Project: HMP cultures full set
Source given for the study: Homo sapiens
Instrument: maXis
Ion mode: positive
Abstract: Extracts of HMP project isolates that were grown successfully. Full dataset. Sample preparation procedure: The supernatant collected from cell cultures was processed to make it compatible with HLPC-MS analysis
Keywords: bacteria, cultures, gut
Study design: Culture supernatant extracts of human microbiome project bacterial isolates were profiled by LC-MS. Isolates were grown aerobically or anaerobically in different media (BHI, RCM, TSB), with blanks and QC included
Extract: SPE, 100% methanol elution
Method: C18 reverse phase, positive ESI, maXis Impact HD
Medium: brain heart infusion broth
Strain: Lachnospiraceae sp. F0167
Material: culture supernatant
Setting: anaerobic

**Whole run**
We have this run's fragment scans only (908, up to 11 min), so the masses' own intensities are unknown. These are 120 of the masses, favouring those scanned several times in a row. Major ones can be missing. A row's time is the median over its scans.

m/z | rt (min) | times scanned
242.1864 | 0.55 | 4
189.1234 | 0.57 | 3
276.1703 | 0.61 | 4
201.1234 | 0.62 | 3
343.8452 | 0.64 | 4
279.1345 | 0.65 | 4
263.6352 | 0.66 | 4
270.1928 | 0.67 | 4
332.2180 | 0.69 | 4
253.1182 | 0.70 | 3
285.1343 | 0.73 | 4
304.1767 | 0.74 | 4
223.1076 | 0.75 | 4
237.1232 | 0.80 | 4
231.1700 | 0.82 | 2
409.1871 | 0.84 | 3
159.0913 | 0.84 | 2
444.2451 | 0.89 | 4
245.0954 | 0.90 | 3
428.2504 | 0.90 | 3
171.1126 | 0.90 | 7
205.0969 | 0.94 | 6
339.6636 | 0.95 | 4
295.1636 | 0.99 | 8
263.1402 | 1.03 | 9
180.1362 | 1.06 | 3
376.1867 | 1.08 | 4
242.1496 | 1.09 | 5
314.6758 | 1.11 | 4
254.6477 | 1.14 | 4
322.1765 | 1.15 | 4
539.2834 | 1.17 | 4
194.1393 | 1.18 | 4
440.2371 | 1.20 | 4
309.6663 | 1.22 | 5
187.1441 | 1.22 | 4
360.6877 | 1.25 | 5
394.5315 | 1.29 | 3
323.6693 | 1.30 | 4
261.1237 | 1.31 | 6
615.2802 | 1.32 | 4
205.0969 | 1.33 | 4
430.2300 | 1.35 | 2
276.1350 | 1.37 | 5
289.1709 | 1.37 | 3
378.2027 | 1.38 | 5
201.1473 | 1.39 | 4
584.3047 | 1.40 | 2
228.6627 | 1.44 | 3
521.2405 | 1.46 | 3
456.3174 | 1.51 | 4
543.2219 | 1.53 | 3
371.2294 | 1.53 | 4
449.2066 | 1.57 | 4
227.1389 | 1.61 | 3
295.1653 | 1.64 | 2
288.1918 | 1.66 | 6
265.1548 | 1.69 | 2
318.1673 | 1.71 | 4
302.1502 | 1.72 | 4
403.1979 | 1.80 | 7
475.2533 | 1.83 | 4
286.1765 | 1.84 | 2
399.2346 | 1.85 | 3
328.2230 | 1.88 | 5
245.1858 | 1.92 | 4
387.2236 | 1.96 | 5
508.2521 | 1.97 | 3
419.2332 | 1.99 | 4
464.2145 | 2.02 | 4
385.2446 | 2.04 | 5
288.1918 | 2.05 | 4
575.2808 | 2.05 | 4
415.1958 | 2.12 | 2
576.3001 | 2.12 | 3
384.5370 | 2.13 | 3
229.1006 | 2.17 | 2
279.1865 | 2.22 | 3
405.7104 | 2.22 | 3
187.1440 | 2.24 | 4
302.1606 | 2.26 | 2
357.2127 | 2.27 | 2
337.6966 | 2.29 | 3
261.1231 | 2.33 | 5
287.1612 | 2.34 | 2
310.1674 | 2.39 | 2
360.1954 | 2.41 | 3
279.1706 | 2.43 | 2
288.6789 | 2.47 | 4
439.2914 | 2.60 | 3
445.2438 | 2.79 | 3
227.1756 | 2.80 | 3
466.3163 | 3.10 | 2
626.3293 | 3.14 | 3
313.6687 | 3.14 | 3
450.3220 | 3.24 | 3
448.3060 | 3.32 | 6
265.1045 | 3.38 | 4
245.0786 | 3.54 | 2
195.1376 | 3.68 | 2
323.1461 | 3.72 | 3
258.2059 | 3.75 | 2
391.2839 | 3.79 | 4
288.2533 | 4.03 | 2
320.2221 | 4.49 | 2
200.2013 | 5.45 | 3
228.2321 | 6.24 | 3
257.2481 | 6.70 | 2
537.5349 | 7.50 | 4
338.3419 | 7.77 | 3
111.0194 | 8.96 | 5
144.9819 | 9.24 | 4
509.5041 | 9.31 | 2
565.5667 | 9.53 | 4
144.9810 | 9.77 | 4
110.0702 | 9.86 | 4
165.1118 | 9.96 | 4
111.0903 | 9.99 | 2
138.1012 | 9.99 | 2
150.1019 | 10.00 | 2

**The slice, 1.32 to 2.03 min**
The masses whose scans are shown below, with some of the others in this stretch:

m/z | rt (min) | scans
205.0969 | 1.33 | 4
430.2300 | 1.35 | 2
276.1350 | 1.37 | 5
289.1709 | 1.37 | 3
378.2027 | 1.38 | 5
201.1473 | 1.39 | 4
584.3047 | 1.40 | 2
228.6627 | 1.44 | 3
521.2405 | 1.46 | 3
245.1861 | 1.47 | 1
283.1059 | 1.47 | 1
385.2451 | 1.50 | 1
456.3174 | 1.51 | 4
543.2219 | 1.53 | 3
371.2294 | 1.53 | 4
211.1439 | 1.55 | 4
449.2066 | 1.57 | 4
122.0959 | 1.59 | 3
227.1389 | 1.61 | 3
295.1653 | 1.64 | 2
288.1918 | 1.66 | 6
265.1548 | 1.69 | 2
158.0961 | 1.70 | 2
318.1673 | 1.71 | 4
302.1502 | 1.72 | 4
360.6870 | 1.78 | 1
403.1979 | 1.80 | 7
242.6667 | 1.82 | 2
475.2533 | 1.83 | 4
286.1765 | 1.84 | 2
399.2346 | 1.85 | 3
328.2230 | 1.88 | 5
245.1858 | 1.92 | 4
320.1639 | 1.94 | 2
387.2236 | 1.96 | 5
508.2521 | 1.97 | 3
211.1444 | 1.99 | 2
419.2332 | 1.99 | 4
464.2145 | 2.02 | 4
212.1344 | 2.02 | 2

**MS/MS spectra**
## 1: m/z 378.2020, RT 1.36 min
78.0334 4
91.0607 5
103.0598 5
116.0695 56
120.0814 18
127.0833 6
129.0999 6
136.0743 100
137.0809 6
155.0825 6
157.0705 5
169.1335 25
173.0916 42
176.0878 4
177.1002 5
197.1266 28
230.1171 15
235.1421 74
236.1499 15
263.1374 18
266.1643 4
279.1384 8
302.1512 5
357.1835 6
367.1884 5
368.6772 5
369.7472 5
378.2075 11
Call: [M+H]+ of C19H27N3O5; a weak lead is Tyr-Val-Pro, CC(C)C(NC(=O)C(N)Cc1ccc(O)cc1)C(=O)N1CCCC1C(=O)O or something close to it. Likely class: Carboxylic acids and derivatives. This scan alone may not settle the call.
Fragment ions:
  78.0334: C5H4N+
  116.0695: C5H10NO2+
  136.0743: C8H10NO+
  137.0809: C5H13O4+
  169.1335: C9H17N2O+
  173.0916: C7H13N2O3+
  197.1266: C10H17N2O2+
  230.1171: C14H16NO2+
  235.1421: C13H19N2O2+
  236.1499: C10H22NO5+
  263.1374: C14H19N2O3+
  266.1643: C17H20N3+

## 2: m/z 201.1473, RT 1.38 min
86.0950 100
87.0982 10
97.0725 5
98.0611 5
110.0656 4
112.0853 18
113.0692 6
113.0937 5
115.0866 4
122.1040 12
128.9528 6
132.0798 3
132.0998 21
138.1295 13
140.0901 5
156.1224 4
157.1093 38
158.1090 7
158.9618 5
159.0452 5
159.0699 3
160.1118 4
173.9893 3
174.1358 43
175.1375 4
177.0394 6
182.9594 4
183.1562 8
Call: Losses from the precursor: HCN to 174.1358.

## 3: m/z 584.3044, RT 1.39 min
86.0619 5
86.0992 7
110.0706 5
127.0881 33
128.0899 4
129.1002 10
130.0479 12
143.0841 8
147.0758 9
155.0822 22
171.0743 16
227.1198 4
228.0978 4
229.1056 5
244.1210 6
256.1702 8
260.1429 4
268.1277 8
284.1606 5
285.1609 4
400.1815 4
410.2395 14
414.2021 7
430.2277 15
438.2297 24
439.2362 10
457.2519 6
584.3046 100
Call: Ion C25H42N7O9+, likely [M+H]+ of C25H41N7O9; structure open. This scan alone may not settle the call.
Fragment ions:
  110.0706: C5H8N3+
  143.0841: C11H11+
  147.0758: C5H11N2O3+
  155.0822: C7H11N2O2+
  171.0743: C5H9N5O2+•
  229.1056: C11H17O5+
  244.1210: C14H16N2O2+•
  260.1429: C19H18N+
  400.1815: C16H26N5O7+
  414.2021: C22H28N3O5+
  438.2297: C15H32N7O8+
  439.2362: C17H35N4O9+
  584.3046: C25H42N7O9+ precursor

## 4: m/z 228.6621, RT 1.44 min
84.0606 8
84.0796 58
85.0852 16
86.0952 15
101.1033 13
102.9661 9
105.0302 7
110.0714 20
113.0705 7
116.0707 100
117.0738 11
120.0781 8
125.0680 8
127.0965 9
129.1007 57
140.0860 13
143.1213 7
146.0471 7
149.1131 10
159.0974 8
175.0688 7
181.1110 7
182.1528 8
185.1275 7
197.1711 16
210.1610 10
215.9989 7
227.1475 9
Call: Not annotated.

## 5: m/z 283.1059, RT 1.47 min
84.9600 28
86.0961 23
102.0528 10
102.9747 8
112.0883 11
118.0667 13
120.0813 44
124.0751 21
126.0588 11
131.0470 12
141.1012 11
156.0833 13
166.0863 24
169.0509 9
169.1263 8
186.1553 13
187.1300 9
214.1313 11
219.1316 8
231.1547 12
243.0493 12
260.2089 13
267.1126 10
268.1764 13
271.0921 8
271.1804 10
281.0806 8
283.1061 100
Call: Ion formula C14H16N2NaO3+; adduct and structure open. This ion alone may not settle the call.

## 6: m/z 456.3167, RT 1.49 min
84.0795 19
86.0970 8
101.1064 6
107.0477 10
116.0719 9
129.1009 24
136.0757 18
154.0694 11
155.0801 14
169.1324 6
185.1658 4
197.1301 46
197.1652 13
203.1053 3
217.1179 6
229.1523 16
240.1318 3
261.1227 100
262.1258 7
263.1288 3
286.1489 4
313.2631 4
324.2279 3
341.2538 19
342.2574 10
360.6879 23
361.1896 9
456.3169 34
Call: Ion C22H42N5O5+, likely [M+H]+ of C22H41N5O5; structure open.

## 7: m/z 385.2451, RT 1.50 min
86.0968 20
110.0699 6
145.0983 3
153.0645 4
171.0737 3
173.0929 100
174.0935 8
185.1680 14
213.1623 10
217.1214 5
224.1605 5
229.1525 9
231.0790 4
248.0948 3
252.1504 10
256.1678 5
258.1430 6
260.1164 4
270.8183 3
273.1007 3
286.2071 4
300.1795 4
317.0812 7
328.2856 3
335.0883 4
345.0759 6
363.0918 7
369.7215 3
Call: Ion formula probably C18H33N4O5+.
Fragment ions:
  86.0968: C5H12N+
  110.0699: C5H8N3+
  153.0645: C7H9N2O2+
  173.0929: C7H13N2O3+
  213.1623: C16H21+
  224.1605: C8H22N3O4+
  229.1525: C11H21N2O3+
  252.1504: C16H18N3+
  256.1678: C17H22NO+
  258.1430: C11H20N3O4+
Ranked candidates for C18H32N4O5 [M+H]+:
  CC(C)CC(NC(=O)C(N)C(C)C)C(=O)N1CCCC1C(=O)NCC(=O)O 0.07
  CC(C)CC(NC(=O)C(N)C(C)C)C(=O)NCC(=O)N1CCCC1C(=O)O 0.04
  CCC(C)C(NC(=O)C(N)C(C)C)C(=O)N1CCCC1C(=O)NCC(=O)O (in silico) 0.04
  not listed 0.85

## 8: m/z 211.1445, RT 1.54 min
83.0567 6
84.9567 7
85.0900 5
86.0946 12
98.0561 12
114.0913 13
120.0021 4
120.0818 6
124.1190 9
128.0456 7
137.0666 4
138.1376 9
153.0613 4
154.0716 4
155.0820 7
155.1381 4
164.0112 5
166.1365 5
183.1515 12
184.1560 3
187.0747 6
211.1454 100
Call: Losses from the precursor: C4H8 to 155.0820.

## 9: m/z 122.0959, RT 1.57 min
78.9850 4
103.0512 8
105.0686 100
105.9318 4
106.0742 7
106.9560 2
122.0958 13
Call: Ion formula probably C8H12N+. This scan alone may not settle the call.
Fragment ions:
  105.0686: C8H9+
  122.0958: C8H12N+ precursor

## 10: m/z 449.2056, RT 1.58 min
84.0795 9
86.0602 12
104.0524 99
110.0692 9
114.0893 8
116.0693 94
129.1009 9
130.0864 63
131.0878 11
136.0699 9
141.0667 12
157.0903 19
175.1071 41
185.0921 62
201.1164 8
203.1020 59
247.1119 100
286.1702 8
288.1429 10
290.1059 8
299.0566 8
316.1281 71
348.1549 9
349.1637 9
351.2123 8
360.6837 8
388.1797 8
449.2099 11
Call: [M+H]+ of C18H32N4O7S; probably CSCCC(NC(=O)C(NC(=O)C(N)C(C)O)C(C)O)C(=O)N1CCCC1C(=O)O or a near isomer. Likely class: Carboxylic acids and derivatives.
Fragment ions:
  84.0795: C5H10N+
  86.0602: C4H8NO+
  104.0524: C4H10NS+
  116.0693: C5H10NO2+
  129.1009: C6H13N2O+
  130.0864: C6H12NO2+
  141.0667: C6H9N2O2+
  175.1071: C7H15N2O3+
  185.0921: C8H13N2O3+
  201.1164: C8H17N4S+
  203.1020: C8H15N2O4+
  247.1119: C10H19N2O3S+
  290.1059: C12H20NO5S+
  316.1281: C16H18N3O4+
  348.1549: C17H22N3O5+
  351.2123: C15H31N2O7+
  449.2099: C18H33N4O7S+ precursor

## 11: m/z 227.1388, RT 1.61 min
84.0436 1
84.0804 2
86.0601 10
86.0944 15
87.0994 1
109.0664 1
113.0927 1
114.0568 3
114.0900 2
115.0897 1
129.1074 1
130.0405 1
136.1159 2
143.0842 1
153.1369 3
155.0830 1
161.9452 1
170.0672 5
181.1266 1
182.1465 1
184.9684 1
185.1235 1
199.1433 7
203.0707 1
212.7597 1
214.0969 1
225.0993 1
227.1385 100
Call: Ion C11H19N2O3+, likely [M+H]+ of C11H18N2O3; structure open. This scan alone may not settle the call.
Fragment ions:
  84.0436: C4H6NO+
  84.0804: C5H10N+
  86.0601: C4H8NO+
  114.0900: C6H12NO+
  170.0672: C7H10N2O3+•
  199.1433: C10H19N2O2+
  227.1385: C11H19N2O3+ precursor
Ranked candidates for C11H18N2O3 [M+H]+:
  cyclo(L-Leu-L-4-Hyp), CC(C)CC1NC(=O)C2CC(O)CN2C1=O 0.09
  CCC(C)C1NC(=O)C2CC(O)CN2C1=O 0.08
  not listed 0.83

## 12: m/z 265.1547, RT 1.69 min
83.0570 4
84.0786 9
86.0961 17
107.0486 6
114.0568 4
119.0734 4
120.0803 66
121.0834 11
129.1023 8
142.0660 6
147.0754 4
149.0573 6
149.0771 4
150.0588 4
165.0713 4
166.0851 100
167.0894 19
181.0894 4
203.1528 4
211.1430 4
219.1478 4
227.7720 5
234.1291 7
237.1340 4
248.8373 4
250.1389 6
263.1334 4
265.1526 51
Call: Ion C14H21N2O3+, likely [M+H]+ of C14H20N2O3; structure open. Likely class: Carboxylic acids and derivatives. This scan alone may not settle the call.
Fragment ions:
  86.0961: C5H12N+
  107.0486: C7H7O+
  129.1023: C6H13N2O+
  142.0660: C10H8N+
  166.0851: C9H12NO2+
  219.1478: C13H19N2O+
  265.1526: C14H21N2O3+ precursor
Ranked candidates for C14H20N2O3 [M+H]+:
  2-(5-aminopentanoylamino)-3-phenylpropanoic acid, NCCCCC(=O)NC(Cc1ccccc1)C(=O)O 0.17
  Valylphenylalanine, CC(C)C(N)C(=O)NC(Cc1ccccc1)C(=O)O 0.04
  Phenamide, CC(C)(N)CC(=O)NC(Cc1ccccc1)C(=O)O 0.03
  not listed 0.76

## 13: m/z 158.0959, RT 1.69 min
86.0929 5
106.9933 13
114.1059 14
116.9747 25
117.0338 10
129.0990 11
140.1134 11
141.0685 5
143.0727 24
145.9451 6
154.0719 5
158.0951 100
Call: Ion C11H12N+, likely [M+H]+ of C11H11N; structure open.

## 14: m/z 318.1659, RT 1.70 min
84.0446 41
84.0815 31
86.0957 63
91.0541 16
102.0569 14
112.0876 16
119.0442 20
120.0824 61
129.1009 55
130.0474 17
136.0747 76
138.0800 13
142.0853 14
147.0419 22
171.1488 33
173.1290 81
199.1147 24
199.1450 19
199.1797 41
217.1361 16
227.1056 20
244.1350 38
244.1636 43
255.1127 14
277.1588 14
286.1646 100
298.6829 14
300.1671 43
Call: Ion formula probably C13H24N3O6+.
Fragment ions:
  84.0446: C4H6NO+
  84.0815: C5H10N+
  86.0957: C5H12N+
  91.0541: C7H7+
  119.0442: C3H7N2O3+
  129.1009: C6H13N2O+
  136.0747: C8H10NO+
  142.0853: C7H12NO2+
  147.0419: C7H5N3O+•
  171.1488: C9H19N2O+
  173.1290: C8H17N2O2+
  199.1450: C10H19N2O2+
  199.1797: C11H23N2O+
  227.1056: C13H13N3O+•
  244.1636: C11H22N3O3+

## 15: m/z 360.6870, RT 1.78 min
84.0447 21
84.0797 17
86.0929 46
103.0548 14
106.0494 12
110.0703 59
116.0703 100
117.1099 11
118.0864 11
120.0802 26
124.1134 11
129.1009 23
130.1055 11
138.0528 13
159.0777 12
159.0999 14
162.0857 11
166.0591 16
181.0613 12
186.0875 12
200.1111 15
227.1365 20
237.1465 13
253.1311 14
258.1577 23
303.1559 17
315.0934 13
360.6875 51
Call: Small ions: 118.0864 C5H12NO2+, 116.0703 C5H10NO2+, 106.0494 C3H8NO3+, 103.0548 C8H7+, 84.0797 C5H10N+, 84.0447 C4H6NO+.

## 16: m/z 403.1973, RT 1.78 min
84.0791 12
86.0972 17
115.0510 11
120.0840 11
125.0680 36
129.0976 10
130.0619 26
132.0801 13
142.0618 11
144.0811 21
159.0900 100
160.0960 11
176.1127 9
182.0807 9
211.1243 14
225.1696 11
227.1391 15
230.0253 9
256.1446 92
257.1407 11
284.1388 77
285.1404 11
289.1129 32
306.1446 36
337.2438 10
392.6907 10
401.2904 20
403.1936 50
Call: [M+H]+ of C20H26N4O5; a weak lead is CC(O)C(NC(=O)C(Cc1c[nH]c2ccccc12)NC(=O)C1CCCN1)C(=O)O or something close to it. Likely class: Carboxylic acids and derivatives.
Fragment ions:
  86.0972: C5H12N+
  115.0510: C4H7N2O2+
  132.0801: C9H10N+
  144.0811: C10H10N+
  159.0900: C10H11N2+
  182.0807: C9H12NO3+
  225.1696: C11H21N4O+
  227.1391: C11H19N2O3+
  256.1446: C15H18N3O+
  284.1388: C16H18N3O2+
  306.1446: C15H20N3O4+
  403.1936: C20H27N4O5+ precursor

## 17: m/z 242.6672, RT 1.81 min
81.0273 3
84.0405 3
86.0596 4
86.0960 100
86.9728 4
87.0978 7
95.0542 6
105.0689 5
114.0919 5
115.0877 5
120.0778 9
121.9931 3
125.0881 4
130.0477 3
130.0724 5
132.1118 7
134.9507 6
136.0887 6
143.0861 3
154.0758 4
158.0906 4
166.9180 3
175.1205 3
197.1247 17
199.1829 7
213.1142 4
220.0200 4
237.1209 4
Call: No confident match or formula.

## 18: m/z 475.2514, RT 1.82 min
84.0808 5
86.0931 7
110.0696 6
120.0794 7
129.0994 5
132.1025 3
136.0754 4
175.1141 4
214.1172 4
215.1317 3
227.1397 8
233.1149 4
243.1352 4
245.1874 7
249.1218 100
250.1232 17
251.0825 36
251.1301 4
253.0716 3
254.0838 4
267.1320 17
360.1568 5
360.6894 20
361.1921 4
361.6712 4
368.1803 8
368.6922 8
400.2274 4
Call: Ion formula C22H36N4NaO6+; adduct and structure open. This scan alone may not settle the call.
Fragment ions:
  84.0808: C5H10N+

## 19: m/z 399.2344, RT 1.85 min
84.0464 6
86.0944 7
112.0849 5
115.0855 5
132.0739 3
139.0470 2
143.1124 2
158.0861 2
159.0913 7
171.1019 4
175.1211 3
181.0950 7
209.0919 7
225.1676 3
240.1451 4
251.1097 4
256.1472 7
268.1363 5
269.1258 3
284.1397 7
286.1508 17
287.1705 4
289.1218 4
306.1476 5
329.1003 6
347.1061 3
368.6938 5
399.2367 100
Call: Ion C17H31N6O5+, likely [M+H]+ of C17H30N6O5; structure open. This scan alone may not settle the call.
Fragment ions:
  115.0855: C5H11N2O+
  159.0913: C10H11N2+
  171.1019: C9H15O3+
  175.1211: C11H15N2+
  209.0919: C10H13N2O3+
  225.1676: C6H21N6O3+
  240.1451: C10H18N5O2+
  251.1097: C6H15N6O5+
  284.1397: C16H18N3O2+
  286.1508: C11H20N5O4+
  287.1705: C12H23N4O4+
  399.2367: C17H31N6O5+ precursor

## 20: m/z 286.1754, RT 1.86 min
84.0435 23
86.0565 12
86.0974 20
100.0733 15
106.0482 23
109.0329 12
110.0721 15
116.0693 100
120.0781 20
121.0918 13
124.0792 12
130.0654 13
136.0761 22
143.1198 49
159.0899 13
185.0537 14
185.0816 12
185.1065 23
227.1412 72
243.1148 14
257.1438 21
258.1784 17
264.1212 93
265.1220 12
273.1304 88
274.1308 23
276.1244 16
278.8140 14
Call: Ion formula C13H24N3O4+; adduct and structure open. This scan alone may not settle the call. Some main peaks are unassigned, so the spectrum may be mixed.

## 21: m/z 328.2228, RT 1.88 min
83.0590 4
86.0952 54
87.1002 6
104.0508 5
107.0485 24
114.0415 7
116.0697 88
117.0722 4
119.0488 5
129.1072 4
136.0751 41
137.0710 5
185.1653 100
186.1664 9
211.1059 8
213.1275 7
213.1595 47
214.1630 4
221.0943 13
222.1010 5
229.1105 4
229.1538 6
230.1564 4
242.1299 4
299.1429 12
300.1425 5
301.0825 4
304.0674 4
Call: Ion C16H30N3O4+, likely [M+H]+ of C16H29N3O4; structure open. Likely class: Carboxylic acids and derivatives.
Fragment ions:
  83.0590: C4H7N2+
  86.0952: C5H12N+
  107.0485: C7H7O+
  116.0697: C5H10NO2+
  119.0488: C8H7O+
  136.0751: C8H10NO+
  137.0710: C7H9N2O+
  185.1653: C10H21N2O+
  211.1059: C10H15N2O3+
  213.1275: C15H17O+
  213.1595: C11H21N2O2+
  229.1538: C11H21N2O3+
Ranked candidates for C16H29N3O4 [M+H]+:
  Val-Leu-Pro, CC(C)CC(NC(=O)C(N)C(C)C)C(=O)N1CCCC1C(=O)O 0.17
  Val-Ile-Pro, CCC(C)C(NC(=O)C(N)C(C)C)C(=O)N1CCCC1C(=O)O 0.11
  Ile-Val-Pro, CCC(C)C(N)C(=O)NC(C(=O)N1CCCC1C(=O)O)C(C)C 0.09
  Leu-Val-Pro, CC(C)CC(N)C(=O)NC(C(=O)N1CCCC1C(=O)O)C(C)C 0.07
  not listed 0.56

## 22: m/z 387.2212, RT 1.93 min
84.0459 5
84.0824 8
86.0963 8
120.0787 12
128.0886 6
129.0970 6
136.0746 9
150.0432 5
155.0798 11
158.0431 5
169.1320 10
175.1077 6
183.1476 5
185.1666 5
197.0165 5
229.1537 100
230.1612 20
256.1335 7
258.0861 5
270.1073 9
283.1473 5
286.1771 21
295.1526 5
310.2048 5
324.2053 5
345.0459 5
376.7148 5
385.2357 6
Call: Ion C17H31N4O6+, likely [M+H]+ of C17H30N4O6; structure open. Likely class: Polypeptides. This scan alone may not settle the call.
Fragment ions:
  86.0963: C5H12N+
  136.0746: C8H10NO+
  155.0798: C7H11N2O2+
  169.1320: C9H17N2O+
  175.1077: C7H15N2O3+
  183.1476: C10H19N2O+
  229.1537: C11H21N2O3+
  256.1335: C16H18NO2+
  270.1073: C11H16N3O5+

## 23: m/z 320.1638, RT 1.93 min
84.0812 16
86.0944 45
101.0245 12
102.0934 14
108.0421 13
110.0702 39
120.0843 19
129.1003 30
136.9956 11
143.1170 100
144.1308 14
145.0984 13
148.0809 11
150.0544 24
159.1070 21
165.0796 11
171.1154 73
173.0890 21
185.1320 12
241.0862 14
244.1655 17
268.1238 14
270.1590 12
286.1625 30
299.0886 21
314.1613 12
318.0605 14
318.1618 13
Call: Ion C13H26N3O4S+, likely [M+H]+ of C13H25N3O4S; structure open. This scan alone may not settle the call.
Fragment ions:
  84.0812: C5H10N+
  110.0702: C5H8N3+
  143.1170: C7H15N2O+
  150.0544: C8H8NO2+
  241.0862: C10H15N3O2S+•
  244.1655: C11H22N3O3+
  268.1238: C13H20N2O2S+•

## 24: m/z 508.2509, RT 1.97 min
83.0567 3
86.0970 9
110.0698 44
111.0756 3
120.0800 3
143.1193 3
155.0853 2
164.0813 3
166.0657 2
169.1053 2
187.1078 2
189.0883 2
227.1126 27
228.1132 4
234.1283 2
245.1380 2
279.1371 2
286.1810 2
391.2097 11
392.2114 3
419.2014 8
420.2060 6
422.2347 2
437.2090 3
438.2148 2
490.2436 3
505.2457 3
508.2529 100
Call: Ion C22H34N7O7+, likely [M+H]+ of C22H33N7O7; structure open. Likely class: Polypeptides.
Fragment ions:
  86.0970: C5H12N+
  110.0698: C5H8N3+
  155.0853: C12H11+
  164.0813: C8H10N3O+
  166.0657: C12H8N+
  187.1078: C8H15N2O3+
  189.0883: C8H9N6+
  391.2097: C18H27N6O4+
  419.2014: C19H27N6O5+
  508.2529: C22H34N7O7+ precursor
Ranked candidates for C22H33N7O7 [M+H]+:
  CC(C)CC(NC(=O)CNC(=O)C1CCC(=O)N1)C(=O)NC(Cc1cnc[nH]1)C(=O)NC(C)C(=O)O (in silico) 0.12
  CCC(C)C(NC(=O)CNC(=O)C1CCC(=O)N1)C(=O)NC(Cc1cnc[nH]1)C(=O)NC(C)C(=O)O (in silico) 0.07
  not listed 0.81

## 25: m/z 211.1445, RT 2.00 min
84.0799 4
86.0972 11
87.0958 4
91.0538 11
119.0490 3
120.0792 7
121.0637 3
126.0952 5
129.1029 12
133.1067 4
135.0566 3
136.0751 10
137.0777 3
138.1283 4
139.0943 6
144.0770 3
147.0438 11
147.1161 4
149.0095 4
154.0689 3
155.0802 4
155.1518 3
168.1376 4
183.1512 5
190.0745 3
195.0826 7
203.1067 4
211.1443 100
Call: Ion formula probably C11H19N2O2+.

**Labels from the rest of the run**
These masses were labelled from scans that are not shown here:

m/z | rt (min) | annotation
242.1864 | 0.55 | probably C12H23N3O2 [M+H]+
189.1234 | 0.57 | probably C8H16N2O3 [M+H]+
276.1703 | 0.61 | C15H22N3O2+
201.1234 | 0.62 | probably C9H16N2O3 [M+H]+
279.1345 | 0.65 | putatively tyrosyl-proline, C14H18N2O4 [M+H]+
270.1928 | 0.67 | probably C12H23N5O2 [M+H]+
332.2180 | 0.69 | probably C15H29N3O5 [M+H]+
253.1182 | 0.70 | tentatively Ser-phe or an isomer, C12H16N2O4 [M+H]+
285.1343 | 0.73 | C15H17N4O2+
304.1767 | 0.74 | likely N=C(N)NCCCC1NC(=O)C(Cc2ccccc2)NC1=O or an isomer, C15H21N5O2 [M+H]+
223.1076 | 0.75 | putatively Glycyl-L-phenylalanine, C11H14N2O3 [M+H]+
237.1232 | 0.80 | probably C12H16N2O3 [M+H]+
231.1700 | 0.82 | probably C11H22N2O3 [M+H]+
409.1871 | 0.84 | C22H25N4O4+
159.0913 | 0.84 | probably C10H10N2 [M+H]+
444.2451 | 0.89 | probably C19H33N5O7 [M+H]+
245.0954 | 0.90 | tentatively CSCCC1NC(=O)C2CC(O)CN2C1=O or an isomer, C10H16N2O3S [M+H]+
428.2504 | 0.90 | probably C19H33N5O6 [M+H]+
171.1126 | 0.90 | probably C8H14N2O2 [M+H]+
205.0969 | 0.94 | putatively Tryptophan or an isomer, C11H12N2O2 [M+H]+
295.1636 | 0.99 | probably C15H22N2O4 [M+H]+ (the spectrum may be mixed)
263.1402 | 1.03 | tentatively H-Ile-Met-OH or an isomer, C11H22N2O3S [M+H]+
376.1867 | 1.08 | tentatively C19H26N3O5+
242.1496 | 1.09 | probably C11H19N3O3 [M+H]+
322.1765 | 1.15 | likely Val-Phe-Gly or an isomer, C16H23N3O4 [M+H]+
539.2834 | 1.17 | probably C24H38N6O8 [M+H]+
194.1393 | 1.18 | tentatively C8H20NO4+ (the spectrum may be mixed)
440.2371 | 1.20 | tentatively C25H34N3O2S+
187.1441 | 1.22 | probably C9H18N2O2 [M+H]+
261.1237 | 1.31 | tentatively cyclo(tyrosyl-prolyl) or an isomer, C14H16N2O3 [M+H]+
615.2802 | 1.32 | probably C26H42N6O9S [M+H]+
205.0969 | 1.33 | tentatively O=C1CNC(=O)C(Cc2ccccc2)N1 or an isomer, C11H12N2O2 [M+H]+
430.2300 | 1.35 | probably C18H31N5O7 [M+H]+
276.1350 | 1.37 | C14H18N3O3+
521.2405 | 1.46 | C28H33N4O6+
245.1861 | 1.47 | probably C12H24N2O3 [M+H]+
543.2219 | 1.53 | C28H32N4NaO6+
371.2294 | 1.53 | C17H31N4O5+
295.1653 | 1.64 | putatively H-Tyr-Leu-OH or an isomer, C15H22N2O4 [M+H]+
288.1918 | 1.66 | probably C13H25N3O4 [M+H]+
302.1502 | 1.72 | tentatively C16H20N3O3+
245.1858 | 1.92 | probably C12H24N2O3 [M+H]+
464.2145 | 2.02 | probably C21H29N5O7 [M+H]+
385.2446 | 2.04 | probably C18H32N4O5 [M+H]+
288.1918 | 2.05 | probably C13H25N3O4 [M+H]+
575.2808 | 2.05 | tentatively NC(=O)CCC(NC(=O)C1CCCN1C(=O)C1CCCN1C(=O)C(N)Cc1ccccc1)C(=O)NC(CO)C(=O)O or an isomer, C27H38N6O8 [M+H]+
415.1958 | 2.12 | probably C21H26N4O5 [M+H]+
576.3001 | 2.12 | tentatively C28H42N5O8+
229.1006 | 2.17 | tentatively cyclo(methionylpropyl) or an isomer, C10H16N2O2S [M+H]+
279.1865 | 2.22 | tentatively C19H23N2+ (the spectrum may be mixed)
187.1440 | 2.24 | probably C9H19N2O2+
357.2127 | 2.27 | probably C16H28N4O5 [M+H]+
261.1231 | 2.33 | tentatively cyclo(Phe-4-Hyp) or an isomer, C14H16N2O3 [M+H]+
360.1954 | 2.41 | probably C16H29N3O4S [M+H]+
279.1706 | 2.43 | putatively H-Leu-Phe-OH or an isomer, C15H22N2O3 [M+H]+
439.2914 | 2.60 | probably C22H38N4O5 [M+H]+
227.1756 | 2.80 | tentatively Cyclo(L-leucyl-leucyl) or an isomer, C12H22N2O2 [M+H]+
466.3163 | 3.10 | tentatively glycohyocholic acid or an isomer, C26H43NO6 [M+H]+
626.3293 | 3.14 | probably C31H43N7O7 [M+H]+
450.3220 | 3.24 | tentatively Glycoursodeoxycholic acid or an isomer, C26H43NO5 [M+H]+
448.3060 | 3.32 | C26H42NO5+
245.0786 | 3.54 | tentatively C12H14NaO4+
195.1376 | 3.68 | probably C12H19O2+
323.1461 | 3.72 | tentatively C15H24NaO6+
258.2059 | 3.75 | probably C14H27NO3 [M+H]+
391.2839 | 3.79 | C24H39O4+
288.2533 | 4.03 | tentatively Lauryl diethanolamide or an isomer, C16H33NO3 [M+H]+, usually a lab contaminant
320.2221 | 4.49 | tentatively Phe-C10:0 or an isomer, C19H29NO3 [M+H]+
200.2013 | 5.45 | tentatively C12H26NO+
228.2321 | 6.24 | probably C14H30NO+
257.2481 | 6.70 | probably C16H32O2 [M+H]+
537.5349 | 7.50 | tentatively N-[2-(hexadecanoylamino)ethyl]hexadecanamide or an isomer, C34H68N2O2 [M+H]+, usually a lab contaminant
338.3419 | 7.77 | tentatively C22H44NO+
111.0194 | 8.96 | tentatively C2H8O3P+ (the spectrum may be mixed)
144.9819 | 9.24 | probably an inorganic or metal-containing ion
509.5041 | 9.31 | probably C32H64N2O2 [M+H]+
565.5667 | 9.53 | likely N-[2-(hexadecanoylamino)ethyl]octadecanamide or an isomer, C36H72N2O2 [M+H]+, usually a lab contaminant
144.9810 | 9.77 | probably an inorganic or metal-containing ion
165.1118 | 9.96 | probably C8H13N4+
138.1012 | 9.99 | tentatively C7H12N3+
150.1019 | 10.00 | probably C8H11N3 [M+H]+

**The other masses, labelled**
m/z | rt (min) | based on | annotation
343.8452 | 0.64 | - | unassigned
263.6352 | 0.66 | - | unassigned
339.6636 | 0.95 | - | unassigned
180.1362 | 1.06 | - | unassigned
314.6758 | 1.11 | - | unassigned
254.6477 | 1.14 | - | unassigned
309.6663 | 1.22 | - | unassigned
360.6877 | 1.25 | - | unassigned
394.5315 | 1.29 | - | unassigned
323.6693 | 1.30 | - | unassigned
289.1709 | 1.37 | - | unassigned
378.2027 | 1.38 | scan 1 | tentatively Tyr-Val-Pro or an isomer, C19H27N3O5 [M+H]+
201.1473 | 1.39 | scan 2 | unassigned
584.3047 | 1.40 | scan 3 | probably C25H41N7O9 [M+H]+
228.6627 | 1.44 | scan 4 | unassigned
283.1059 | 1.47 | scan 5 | probably C14H16N2NaO3+
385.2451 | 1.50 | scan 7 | tentatively C18H33N4O5+
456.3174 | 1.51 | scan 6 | probably C22H41N5O5 [M+H]+
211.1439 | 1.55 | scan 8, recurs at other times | unassigned (perhaps background, or a peak's tail)
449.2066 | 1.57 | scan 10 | likely CSCCC(NC(=O)C(NC(=O)C(N)C(C)O)C(C)O)C(=O)N1CCCC1C(=O)O or an isomer, C18H32N4O7S [M+H]+
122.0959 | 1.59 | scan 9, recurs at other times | tentatively C8H12N+ (perhaps background, or a peak's tail)
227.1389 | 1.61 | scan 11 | probably C11H18N2O3 [M+H]+
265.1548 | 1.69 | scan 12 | probably C14H20N2O3 [M+H]+
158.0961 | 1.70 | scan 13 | probably C11H11N [M+H]+
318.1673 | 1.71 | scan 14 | tentatively C13H24N3O6+
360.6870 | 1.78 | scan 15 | unassigned
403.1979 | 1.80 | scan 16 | tentatively CC(O)C(NC(=O)C(Cc1c[nH]c2ccccc12)NC(=O)C1CCCN1)C(=O)O or an isomer, C20H26N4O5 [M+H]+
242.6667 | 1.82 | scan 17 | unassigned
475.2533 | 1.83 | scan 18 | probably C22H36N4NaO6+
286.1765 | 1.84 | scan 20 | probably C13H24N3O4+ (the spectrum may be mixed)
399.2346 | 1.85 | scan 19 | probably C17H30N6O5 [M+H]+
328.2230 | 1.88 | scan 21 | probably C16H29N3O4 [M+H]+
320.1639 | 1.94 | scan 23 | probably C13H25N3O4S [M+H]+
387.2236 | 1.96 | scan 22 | probably C17H30N4O6 [M+H]+
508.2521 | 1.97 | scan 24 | probably C22H33N7O7 [M+H]+
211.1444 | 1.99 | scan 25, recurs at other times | tentatively C11H19N2O2+ (perhaps background, or a peak's tail)
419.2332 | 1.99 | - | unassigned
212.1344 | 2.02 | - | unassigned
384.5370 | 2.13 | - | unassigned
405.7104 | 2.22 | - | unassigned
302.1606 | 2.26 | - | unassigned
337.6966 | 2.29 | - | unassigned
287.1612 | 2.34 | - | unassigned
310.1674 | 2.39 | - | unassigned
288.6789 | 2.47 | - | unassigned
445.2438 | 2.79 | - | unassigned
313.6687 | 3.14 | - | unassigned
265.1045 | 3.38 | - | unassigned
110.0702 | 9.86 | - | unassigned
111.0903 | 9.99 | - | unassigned